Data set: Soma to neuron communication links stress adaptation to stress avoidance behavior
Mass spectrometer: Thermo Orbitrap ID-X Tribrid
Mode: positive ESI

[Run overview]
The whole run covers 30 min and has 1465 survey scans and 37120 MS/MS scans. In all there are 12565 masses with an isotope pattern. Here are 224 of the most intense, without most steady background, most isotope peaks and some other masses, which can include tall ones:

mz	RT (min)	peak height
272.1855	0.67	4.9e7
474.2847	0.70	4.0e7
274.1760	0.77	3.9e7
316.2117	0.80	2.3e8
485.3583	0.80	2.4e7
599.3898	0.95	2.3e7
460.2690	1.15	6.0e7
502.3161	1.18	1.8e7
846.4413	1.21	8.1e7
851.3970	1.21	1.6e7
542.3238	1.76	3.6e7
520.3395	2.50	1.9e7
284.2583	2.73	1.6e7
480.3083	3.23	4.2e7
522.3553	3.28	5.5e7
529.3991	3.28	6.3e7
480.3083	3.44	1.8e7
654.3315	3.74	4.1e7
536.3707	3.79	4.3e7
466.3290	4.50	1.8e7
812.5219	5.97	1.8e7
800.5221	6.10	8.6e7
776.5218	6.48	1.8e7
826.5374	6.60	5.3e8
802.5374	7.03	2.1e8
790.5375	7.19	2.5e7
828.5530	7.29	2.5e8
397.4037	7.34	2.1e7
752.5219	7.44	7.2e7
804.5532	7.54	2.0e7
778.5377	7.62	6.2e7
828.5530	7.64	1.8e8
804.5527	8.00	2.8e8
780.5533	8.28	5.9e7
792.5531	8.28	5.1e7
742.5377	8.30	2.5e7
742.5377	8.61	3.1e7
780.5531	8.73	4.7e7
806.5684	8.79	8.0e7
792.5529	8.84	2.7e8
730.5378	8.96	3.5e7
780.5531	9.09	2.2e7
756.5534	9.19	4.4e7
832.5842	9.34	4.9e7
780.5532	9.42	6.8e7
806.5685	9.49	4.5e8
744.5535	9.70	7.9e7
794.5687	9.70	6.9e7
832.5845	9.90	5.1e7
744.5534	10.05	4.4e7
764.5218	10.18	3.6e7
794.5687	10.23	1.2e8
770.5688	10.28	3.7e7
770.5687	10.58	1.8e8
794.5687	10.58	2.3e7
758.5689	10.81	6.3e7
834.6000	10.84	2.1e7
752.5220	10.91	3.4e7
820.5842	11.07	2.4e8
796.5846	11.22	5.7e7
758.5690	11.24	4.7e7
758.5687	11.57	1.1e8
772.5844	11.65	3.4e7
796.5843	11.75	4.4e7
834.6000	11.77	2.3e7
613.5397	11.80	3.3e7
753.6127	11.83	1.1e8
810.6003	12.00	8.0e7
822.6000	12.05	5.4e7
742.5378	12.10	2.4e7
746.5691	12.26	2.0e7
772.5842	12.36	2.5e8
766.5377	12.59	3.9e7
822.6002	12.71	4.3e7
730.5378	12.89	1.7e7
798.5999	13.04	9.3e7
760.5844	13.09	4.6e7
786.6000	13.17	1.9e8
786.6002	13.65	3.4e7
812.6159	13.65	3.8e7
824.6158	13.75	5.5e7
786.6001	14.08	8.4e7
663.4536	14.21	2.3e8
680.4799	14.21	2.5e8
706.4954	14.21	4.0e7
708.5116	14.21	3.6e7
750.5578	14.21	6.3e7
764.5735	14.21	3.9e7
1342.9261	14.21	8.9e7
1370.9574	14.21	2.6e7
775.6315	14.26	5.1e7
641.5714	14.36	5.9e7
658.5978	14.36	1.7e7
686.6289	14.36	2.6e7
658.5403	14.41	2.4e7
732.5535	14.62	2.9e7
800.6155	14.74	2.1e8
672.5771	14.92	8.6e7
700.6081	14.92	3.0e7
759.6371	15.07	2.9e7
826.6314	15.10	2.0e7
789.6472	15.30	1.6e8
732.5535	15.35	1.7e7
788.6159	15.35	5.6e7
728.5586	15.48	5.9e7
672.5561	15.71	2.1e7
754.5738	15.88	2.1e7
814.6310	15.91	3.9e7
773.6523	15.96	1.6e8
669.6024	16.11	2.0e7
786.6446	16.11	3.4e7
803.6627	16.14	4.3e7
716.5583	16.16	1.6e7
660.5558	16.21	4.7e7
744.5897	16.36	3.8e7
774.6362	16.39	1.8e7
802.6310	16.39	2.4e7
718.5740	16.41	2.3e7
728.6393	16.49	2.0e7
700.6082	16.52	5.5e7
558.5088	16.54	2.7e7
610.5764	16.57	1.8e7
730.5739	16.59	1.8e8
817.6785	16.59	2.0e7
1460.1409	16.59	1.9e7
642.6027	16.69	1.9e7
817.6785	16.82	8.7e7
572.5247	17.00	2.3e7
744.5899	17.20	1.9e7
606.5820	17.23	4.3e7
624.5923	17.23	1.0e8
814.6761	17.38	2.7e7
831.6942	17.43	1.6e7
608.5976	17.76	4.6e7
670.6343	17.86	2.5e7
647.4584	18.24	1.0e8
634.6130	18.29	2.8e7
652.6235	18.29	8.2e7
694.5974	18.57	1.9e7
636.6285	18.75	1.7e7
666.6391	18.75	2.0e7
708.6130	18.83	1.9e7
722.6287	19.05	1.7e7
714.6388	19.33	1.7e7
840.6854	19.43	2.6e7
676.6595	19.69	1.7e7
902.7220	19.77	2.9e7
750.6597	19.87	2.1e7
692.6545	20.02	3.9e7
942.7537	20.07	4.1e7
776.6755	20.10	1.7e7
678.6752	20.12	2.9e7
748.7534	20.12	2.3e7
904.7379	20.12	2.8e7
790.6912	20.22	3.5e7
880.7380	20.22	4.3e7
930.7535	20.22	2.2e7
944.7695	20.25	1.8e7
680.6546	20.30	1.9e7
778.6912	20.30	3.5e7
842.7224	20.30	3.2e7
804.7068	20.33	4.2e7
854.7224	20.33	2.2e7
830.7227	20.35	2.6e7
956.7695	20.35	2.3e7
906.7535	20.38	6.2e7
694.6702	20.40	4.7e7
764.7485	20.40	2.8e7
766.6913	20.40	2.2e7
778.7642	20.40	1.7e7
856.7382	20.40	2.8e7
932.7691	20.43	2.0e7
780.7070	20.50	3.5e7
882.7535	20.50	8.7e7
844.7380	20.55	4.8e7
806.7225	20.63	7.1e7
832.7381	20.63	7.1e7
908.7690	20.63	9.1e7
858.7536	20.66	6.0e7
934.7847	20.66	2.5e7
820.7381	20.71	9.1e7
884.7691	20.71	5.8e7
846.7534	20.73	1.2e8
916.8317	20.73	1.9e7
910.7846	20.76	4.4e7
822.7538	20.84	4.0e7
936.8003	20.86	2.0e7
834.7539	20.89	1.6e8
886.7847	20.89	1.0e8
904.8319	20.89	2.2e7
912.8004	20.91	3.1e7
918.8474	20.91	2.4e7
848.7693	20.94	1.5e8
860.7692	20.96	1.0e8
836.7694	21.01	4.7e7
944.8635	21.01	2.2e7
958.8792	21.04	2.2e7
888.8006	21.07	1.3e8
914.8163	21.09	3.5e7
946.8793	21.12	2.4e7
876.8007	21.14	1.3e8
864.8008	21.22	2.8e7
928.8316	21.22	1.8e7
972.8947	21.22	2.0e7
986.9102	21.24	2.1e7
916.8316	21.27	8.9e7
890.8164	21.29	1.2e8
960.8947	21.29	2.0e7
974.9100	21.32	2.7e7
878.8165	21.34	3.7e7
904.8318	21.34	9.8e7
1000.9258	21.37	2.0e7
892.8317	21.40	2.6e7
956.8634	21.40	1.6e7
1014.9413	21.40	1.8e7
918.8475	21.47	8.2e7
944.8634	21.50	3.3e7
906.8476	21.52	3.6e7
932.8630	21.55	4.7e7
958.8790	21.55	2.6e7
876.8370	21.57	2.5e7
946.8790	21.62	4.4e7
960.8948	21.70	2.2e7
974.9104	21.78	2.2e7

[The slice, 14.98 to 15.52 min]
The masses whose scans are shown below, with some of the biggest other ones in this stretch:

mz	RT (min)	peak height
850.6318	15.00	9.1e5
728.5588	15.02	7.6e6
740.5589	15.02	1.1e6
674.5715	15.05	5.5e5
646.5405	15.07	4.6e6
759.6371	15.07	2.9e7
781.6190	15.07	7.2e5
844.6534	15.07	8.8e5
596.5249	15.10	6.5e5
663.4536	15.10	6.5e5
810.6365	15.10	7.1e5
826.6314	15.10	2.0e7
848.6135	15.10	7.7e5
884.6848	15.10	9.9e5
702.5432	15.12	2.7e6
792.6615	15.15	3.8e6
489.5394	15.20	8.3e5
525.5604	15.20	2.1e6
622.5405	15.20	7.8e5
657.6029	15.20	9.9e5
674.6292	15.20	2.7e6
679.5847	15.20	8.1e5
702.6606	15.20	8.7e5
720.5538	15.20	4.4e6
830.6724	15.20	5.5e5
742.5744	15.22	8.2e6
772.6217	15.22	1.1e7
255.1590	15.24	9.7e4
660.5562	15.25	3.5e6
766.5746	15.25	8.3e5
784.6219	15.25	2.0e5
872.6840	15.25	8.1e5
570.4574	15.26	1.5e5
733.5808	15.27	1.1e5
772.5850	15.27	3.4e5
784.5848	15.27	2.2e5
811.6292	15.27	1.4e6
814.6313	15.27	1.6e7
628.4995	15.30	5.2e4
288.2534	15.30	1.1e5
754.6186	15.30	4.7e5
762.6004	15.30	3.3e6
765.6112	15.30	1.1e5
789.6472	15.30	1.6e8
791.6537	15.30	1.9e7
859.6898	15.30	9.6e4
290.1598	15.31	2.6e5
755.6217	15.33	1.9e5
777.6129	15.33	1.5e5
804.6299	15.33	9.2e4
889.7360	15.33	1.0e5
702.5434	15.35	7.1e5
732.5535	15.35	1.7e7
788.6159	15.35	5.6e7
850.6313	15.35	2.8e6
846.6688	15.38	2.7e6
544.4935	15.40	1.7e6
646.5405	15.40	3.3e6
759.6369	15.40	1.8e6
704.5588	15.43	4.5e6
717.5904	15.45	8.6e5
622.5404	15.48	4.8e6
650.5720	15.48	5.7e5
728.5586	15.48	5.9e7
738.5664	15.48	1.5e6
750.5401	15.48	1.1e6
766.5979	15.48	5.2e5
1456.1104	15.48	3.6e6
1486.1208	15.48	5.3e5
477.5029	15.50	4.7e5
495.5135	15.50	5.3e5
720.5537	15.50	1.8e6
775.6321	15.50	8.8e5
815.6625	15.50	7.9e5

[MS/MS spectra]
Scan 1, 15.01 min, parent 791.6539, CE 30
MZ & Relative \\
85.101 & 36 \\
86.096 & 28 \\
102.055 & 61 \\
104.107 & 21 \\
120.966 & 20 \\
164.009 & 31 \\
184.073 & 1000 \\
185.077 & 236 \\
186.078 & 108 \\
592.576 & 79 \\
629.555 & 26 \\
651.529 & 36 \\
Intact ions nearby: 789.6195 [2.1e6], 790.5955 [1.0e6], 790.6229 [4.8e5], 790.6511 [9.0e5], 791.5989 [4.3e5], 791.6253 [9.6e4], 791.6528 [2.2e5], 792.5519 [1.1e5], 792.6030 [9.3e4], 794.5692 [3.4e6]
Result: A weak lead: PC O-36:2, C44H86NO7P, [M+NH4]+. What was isolated is the M+2 isotope of that ion. The spectrum may be mixed.

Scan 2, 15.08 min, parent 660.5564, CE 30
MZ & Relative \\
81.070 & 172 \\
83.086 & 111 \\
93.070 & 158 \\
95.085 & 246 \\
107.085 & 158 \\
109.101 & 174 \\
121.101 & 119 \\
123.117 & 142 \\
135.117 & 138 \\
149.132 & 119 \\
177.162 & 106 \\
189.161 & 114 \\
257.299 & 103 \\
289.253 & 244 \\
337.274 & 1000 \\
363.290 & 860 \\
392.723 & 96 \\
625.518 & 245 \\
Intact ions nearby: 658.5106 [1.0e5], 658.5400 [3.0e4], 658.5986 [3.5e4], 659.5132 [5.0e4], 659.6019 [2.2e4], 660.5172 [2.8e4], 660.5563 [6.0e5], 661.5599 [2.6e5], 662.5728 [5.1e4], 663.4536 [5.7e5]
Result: Level 3: DG 18:2_20:3 | C41H70O5 | [M+NH4]+.
Assigned peaks:
  81.070: C6H9+
  83.086: C6H11+
  93.070: C7H9+
  95.085: C7H11+
  107.085: C8H11+
  109.101: C8H13+
  121.101: C9H13+
  123.117: C9H15+
  135.117: C10H15+
  149.132: C11H17+
  625.518: C41H69O4+ loss of H2O + NH3

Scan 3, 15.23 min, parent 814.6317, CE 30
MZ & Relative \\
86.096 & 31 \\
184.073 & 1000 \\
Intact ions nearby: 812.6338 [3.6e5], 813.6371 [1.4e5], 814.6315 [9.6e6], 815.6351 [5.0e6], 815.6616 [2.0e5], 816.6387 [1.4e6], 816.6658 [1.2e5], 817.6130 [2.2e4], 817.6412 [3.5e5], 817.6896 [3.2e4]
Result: Likely formula C46H88NO8P ([M+H]+, ion C46H89NO8P+).
Assigned peaks:
  184.073: C5H15NO4P+

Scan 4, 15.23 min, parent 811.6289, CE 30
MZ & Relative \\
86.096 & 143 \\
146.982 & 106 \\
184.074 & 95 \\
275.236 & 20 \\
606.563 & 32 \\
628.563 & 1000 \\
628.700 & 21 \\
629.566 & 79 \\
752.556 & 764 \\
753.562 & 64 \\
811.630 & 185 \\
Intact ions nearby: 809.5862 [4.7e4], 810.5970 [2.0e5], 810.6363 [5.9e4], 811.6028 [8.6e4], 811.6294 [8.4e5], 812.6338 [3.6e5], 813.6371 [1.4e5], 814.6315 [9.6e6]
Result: Likely the lipid SM 39:1;O3 (C44H89N2O7P, [M+Na]+).
Assigned peaks:
  86.096: C5H12N+
  146.982: C2H5NaO4P+
  752.556: C41H80NNaO7P+ loss of C3H9N
  811.630: C44H89N2NaO7P+ precursor

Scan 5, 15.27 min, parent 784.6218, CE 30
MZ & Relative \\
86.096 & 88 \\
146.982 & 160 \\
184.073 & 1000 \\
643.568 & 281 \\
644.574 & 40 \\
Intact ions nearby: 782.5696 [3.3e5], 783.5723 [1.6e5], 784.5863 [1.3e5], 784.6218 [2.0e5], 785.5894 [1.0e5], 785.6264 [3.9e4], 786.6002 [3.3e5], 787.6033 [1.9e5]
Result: Likely formula C45H86NO7P ([M+H]+, ion C45H87NO7P+).
Assigned peaks:
  86.096: C5H12N+
  184.073: C5H15NO4P+

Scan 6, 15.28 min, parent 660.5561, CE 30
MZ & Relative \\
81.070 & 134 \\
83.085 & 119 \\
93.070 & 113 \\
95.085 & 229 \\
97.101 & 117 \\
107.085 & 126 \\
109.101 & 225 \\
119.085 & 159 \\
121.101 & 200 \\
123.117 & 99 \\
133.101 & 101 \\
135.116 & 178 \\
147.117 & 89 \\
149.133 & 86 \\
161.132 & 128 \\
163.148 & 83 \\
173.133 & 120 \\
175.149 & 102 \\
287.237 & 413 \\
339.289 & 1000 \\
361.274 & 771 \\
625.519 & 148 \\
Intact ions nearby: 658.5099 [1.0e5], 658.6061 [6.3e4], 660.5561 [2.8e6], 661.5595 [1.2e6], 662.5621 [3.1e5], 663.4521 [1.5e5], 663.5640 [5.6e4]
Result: The fragments point to diacylglycerol: DG 18:1_20:4, C41H70O5, [M+NH4]+.
Assigned peaks:
  81.070: C6H9+
  83.085: C6H11+
  93.070: C7H9+
  95.085: C7H11+
  97.101: C7H13+
  107.085: C8H11+
  109.101: C8H13+
  119.085: C9H11+
  121.101: C9H13+
  123.117: C9H15+
  133.101: C10H13+
  135.116: C10H15+
  147.117: C11H15+
  149.133: C11H17+
  161.132: C12H17+
  163.148: C12H19+
  173.133: C13H17+
  175.149: C13H19+
  339.289: C21H39O3+
  361.274: C23H37O3+
  625.519: C41H69O4+ loss of H2O + NH3

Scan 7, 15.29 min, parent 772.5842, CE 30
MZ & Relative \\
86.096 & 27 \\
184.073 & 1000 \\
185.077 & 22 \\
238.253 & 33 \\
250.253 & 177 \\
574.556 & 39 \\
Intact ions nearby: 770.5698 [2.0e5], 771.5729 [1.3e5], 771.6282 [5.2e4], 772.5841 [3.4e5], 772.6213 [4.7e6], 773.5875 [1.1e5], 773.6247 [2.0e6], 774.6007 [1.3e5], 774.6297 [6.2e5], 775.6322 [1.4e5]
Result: Likely formula C43H82NO8P ([M+H]+, ion C43H83NO8P+).
Assigned peaks:
  184.073: C5H15NO4P+
  250.253: C17H32N+

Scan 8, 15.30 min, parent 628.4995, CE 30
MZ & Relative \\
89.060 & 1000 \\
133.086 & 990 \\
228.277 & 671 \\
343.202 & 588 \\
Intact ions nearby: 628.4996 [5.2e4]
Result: [M+NH4]+ of C32H66O10; a weak lead is CCCCCCCCCCCCCCOCCOCCOCCOCCOCCOCCOCCOCCOCCO or something close to it.
Assigned peaks:
  89.060: C4H9O2+
  133.086: C6H13O3+
Possible structures for C32H66O10 [M+NH4]+ (probability):
  CCCCCCCCCCCCCCOCCOCCOCCOCCOCCOCCOCCOCCOCCO: 37%
  CCCCCCCCOCCOCCOCCOCCOCCOCCOCCOCCOCCOCCCCCC: 6%
  CCCCCCCOCCOCCOCCOCCOCCOCCOCCOCCOCCOCCCCCCC: 5%
  something else: 52%

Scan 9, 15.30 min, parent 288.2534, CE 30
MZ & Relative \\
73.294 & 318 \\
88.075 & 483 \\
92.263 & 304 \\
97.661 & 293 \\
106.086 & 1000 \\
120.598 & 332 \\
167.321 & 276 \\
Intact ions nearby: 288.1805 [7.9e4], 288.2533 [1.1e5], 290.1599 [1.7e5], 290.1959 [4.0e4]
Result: Likely Lauryl diethanolamide, CCCCCCCCCCCC(=O)N(CCO)CCO or a close isomer (C16H33NO3, [M+H]+). Much of the strong signal is not assigned to this ion.

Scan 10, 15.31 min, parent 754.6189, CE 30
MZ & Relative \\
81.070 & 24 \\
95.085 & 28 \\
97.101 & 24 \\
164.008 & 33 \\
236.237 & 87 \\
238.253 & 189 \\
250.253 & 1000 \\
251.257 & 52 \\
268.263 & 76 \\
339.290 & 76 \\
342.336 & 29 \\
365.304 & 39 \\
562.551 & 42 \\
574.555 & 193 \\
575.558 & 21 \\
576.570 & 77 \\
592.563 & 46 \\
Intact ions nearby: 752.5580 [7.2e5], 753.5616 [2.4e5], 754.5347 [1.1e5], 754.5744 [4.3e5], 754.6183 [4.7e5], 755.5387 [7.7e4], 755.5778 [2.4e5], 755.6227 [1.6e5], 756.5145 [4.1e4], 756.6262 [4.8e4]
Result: A weak lead: HexCer 38:2;O2, C44H83NO8, [M+H]+. The spectrum may be mixed.
Assigned peaks:
  236.237: C16H30N+
  238.253: C16H32N+
  250.253: C17H32N+
  268.263: C17H34NO+
  339.290: C21H39O3+
  574.555: C38H72NO2+ loss of C6H12O6
  576.570: C38H74NO2+ loss of C6H10O6

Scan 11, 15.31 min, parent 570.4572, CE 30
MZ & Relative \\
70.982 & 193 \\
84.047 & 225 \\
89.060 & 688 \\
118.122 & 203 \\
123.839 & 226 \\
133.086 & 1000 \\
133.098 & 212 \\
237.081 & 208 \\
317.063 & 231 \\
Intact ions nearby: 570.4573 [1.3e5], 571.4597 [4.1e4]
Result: Ion formula C29H64NO9+; adduct and structure open. Likely class: Organooxygen compounds. This scan alone may not settle the call.
Assigned peaks:
  89.060: C4H9O2+
  133.086: C6H13O3+

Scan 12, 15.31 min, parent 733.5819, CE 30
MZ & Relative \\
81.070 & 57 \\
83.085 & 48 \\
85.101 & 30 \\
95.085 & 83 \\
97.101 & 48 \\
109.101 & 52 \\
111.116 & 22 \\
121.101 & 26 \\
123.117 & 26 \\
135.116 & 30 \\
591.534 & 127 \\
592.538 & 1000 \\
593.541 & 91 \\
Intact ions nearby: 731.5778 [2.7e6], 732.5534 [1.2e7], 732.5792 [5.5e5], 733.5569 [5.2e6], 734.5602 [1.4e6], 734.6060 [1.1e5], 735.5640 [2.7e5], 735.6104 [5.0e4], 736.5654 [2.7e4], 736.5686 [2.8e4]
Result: Ion formula probably C40H82N2O7P+. The spectrum may be mixed.

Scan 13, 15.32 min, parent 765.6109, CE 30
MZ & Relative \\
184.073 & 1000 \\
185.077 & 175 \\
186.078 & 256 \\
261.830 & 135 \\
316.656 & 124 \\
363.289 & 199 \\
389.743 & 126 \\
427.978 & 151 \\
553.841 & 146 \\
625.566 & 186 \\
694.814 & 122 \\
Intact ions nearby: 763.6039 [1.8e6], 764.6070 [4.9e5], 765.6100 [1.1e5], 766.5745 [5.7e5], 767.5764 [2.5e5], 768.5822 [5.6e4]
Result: Likely formula C41H82NO8P ([M+NH4]+, ion C41H86N2O8P+).
Assigned peaks:
  184.073: C5H15NO4P+
  363.289: C23H39O3+
  625.566: C39H78O3P+ loss of C2H8N2O5

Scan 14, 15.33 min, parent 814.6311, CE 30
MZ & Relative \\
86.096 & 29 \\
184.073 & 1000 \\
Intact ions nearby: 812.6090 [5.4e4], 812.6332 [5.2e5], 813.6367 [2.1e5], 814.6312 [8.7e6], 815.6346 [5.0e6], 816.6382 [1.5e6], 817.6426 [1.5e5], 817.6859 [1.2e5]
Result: Likely formula C46H88NO8P ([M+H]+, ion C46H89NO8P+).
Assigned peaks:
  184.073: C5H15NO4P+

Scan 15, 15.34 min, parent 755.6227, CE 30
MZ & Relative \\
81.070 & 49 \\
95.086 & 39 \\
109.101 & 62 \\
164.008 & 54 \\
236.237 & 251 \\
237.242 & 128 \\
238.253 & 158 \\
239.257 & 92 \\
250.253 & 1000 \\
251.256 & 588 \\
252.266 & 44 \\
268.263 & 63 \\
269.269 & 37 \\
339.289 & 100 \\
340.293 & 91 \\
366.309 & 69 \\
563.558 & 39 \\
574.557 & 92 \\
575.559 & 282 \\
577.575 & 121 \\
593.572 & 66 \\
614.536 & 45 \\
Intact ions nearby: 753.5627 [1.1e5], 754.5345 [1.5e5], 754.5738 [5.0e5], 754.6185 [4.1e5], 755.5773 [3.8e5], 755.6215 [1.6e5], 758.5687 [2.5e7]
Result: Ion formula C44H84NO8+; adduct and structure open. What was isolated is the M+1 isotope of that ion. The spectrum may be mixed.

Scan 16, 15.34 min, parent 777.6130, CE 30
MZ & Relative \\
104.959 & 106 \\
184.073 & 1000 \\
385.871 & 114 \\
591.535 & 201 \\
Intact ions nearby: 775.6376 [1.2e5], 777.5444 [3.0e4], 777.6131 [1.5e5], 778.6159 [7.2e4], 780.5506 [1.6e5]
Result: A weak lead: PC 34:1, C42H82NO8P, [M+NH4]+. This scan alone may not settle the call.
Assigned peaks:
  184.073: C5H15NO4P+

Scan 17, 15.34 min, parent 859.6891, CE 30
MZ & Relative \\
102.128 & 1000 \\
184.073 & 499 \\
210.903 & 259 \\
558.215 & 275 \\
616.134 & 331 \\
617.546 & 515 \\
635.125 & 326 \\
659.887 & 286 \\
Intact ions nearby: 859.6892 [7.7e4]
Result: Likely formula C48H92NO8P ([M+NH4]+, ion C48H96N2O8P+).

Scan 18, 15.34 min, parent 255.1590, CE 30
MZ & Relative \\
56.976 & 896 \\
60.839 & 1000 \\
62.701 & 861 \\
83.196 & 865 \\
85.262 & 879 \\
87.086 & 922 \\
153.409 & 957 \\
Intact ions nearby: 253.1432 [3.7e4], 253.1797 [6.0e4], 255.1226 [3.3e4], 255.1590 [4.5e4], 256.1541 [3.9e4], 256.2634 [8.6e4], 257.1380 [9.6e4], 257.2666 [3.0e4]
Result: Ion formula probably C14H23O4+. This scan alone may not settle the call. Much of the strong signal is not assigned to this ion.

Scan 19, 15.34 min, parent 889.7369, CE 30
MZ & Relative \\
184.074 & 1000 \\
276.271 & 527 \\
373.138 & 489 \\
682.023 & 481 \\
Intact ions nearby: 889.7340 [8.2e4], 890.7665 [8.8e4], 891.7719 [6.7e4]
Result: Likely the lipid PC 42:1 (C50H98NO8P, [M+NH4]+).

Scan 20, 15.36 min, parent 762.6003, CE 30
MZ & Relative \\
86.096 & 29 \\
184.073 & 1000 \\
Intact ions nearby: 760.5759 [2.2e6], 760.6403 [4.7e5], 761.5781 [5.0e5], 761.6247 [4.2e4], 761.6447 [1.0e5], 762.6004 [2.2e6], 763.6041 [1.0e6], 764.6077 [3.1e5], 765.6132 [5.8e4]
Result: Likely formula C42H84NO8P ([M+H]+, ion C42H85NO8P+).
Assigned peaks:
  184.073: C5H15NO4P+

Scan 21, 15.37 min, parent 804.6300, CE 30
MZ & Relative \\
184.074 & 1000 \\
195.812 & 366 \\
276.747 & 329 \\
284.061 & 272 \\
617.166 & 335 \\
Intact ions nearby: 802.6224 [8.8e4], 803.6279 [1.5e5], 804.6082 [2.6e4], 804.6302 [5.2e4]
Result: Ion formula probably C44H88N2O8P+. What was isolated is the M+1 isotope of that ion.

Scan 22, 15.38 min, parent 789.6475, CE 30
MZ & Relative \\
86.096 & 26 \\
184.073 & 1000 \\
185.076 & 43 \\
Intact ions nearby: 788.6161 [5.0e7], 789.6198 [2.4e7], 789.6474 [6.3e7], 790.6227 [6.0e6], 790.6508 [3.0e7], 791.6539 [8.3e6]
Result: Appears at about the same time as scan 4, and together they fit one molecule, C44H89N2O7P, as [M+Na]+ there and [M+H]+ here. The ion is then C44H90N2O7P+.
Assigned peaks:
  184.073: C5H15NO4P+

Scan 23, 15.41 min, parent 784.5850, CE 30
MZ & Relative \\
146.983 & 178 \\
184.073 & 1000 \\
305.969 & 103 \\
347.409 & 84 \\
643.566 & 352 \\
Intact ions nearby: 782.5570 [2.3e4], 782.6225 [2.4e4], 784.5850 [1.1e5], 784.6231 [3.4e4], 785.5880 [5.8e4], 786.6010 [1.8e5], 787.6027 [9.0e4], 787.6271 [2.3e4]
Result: Elutes with scan 20, and the two masses fit one molecule, C42H84NO8P, as [M+H]+ there and [M+Na]+ here. Going by this scan only: Ion formula C44H83NO8P+; adduct and structure open. Likely class: Glycerophospholipids.
Assigned peaks:
  184.073: C5H15NO4P+
  643.566: C42H75O4+ loss of C2H8NO4P

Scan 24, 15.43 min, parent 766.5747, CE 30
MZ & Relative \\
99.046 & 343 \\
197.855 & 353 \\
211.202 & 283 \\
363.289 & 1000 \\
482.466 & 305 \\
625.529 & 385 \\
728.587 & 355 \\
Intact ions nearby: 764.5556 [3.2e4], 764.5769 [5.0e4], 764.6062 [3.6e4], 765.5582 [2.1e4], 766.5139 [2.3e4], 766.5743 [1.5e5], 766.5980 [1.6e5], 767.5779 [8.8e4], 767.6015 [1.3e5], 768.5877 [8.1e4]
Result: Ion formula probably C44H81NO7P+. The spectrum may be mixed.

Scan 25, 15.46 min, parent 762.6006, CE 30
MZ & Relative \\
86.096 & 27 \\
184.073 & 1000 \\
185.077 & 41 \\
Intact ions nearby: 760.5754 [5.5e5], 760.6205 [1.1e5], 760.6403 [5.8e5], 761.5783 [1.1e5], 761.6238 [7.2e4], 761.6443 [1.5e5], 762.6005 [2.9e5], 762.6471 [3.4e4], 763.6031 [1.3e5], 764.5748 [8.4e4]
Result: [M+H]+ of PC 34:0, C42H84NO8P (rule-based lipid annotation).
Assigned peaks:
  184.073: C5H15NO4P+

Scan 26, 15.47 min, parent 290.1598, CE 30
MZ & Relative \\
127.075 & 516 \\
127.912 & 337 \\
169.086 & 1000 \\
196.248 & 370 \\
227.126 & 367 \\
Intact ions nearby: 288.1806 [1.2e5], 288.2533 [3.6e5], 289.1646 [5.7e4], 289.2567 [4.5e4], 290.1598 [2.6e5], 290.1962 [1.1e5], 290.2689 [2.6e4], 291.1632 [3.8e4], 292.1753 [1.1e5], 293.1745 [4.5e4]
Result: Ion formula probably C13H24NO6+.
Assigned peaks:
  127.075: C7H11O2+ loss of C6H13NO4
  169.086: C9H13O3+ loss of C4H11NO3
  227.126: C12H19O4+ loss of CH5NO2
Possible structures for C13H23NO6 [M+H]+ (probability):
  diethyl 2-[(2S)-4-methyl-1-nitropentan-2-yl]propanedioate, CCOC(=O)C(C(=O)OCC)C(CC(C)C)C[N+](=O)[O-]: 28%
  something else: 72%

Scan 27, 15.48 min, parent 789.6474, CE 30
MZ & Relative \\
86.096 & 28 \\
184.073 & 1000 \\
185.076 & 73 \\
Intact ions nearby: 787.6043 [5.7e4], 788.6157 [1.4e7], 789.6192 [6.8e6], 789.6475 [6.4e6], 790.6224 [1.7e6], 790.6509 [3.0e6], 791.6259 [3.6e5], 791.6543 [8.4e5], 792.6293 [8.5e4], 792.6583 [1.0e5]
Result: This mass peaks at the same time as that of scan 4, and the two masses fit one molecule, C44H89N2O7P, as [M+Na]+ there and [M+H]+ here. So this ion is probably C44H90N2O7P+.
Assigned peaks:
  184.073: C5H15NO4P+

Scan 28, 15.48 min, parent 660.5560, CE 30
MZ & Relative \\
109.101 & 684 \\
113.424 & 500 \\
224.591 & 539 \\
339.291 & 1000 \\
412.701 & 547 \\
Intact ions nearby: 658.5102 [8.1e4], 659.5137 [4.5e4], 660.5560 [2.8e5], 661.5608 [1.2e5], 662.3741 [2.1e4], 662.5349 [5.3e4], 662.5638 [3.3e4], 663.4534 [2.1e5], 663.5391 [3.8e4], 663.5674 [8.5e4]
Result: Ion formula probably C41H74NO5+.
Assigned peaks:
  109.101: C8H13+
  339.291: C24H37N+•

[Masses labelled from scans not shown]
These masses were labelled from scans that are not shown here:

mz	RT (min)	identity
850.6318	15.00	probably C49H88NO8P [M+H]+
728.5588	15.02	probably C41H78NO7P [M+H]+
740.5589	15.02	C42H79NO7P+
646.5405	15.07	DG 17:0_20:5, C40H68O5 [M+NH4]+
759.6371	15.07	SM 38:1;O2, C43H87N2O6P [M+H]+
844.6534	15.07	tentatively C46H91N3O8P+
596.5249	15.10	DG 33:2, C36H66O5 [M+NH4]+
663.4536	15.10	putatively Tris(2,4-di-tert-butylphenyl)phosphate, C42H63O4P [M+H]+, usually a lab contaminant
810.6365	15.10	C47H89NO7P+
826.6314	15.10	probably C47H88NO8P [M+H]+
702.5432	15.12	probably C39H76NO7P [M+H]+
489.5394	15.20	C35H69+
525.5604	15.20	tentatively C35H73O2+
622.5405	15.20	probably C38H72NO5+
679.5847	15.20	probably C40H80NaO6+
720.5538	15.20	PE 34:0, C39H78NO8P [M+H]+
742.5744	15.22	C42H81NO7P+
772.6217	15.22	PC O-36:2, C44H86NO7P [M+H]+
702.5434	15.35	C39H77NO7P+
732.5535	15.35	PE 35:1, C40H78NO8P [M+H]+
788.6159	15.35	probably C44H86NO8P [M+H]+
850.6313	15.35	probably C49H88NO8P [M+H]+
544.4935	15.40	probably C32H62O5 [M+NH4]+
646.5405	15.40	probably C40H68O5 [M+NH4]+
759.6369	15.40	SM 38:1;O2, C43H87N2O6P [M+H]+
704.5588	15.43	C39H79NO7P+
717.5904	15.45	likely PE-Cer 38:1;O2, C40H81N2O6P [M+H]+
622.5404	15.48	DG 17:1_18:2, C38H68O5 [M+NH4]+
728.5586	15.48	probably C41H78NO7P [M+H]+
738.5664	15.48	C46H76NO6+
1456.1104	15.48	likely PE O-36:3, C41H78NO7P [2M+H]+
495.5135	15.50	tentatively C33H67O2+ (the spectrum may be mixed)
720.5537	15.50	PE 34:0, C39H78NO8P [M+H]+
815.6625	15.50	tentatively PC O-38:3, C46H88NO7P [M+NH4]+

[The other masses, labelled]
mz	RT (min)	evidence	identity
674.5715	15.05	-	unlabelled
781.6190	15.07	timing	probably [M+Na]+ of the molecule that gives 759.6371 (SM 38:1;O2)
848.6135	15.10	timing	probably [M+Na]+ of the molecule that gives 826.6314 (C47H88NO8P)
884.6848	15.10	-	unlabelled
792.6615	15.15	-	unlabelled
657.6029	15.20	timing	probably [M+H]+ of the molecule that gives 679.5847 (C40H80O6)
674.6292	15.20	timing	probably [M+NH4]+ of the molecule that gives 679.5847 (C40H80O6)
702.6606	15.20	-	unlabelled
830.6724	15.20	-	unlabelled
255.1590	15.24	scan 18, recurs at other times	tentatively C14H23O4+ (the spectrum may be mixed) (perhaps background, or a peak's tail)
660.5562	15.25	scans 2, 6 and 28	DG 18:2_20:3, C41H70O5 [M+NH4]+
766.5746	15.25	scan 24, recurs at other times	tentatively C44H81NO7P+ (the spectrum may be mixed) (perhaps background, or a peak's tail)
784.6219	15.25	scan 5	probably C45H86NO7P [M+H]+
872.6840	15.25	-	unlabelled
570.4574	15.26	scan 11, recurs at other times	probably C29H64NO9+ (perhaps background, or a peak's tail)
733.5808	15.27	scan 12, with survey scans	probably an isotope peak of 730.5744, and not the ion that its scan alone suggests
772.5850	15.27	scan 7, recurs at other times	probably C43H82NO8P [M+H]+ (perhaps background, or a peak's tail)
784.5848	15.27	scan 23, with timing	C44H83NO8P+, though it may just be [M+Na]+ of the molecule that gives 762.6004 (PC 34:0)
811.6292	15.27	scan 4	likely SM 39:1;O3, C44H89N2O7P [M+Na]+
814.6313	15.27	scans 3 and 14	probably C46H88NO8P [M+H]+
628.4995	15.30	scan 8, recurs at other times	tentatively CCCCCCCCCCCCCCOCCOCCOCCOCCOCCOCCOCCOCCOCCO or an isomer, C32H66O10 [M+NH4]+, usually a lab contaminant (perhaps background, or a peak's tail)
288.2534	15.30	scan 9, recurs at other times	likely Lauryl diethanolamide or an isomer, C16H33NO3 [M+H]+ (the spectrum may be mixed), usually a lab contaminant (perhaps background, or a peak's tail)
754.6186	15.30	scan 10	tentatively HexCer 38:2;O2, C44H83NO8 [M+H]+ (the spectrum may be mixed)
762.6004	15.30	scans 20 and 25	PC 34:0, C42H84NO8P [M+H]+
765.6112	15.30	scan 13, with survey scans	probably an isotope peak of 762.6004, and not the ion that its scan alone suggests
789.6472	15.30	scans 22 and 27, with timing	probably [M+H]+ of the molecule that gives 811.6292 (likely SM 39:1;O3)
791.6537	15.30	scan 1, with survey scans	probably an isotope peak of 789.6472
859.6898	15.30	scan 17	probably C48H92NO8P [M+NH4]+
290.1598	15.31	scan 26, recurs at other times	tentatively C13H24NO6+ (perhaps background, or a peak's tail)
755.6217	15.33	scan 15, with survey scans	probably an isotope peak of 754.6186
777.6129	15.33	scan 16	tentatively PC 34:1, C42H82NO8P [M+NH4]+
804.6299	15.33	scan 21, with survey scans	probably an isotope peak of 803.6273
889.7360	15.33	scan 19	likely PC 42:1, C50H98NO8P [M+NH4]+
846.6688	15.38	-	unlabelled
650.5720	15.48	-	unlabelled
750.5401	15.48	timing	probably [M+Na]+ of the molecule that gives 728.5586 (C41H78NO7P)
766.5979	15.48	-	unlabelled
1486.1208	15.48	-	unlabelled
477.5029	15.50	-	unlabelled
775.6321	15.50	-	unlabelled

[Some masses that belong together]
- At 15.07 min, 2 masses probably come from one molecule, SM 38:1;O2 (C43H87N2O6P): 759.6371 [M+H]+ and 781.6190 [M+Na]+.
- At 15.10 min, 2 masses probably come from one molecule, C47H88NO8P: 826.6314 [M+H]+ and 848.6135 [M+Na]+.
- At 15.20 min, 3 masses probably come from one molecule, C40H80O6: 679.5847 [M+Na]+, 657.6029 [M+H]+ and 674.6292 [M+NH4]+.
- At 15.27 min, 2 masses probably come from one molecule, likely SM 39:1;O3 (C44H89N2O7P): 811.6292 [M+Na]+ and 789.6472 [M+H]+.
- At 15.48 min, 2 masses probably come from one molecule, C41H78NO7P: 728.5586 [M+H]+ and 750.5401 [M+Na]+.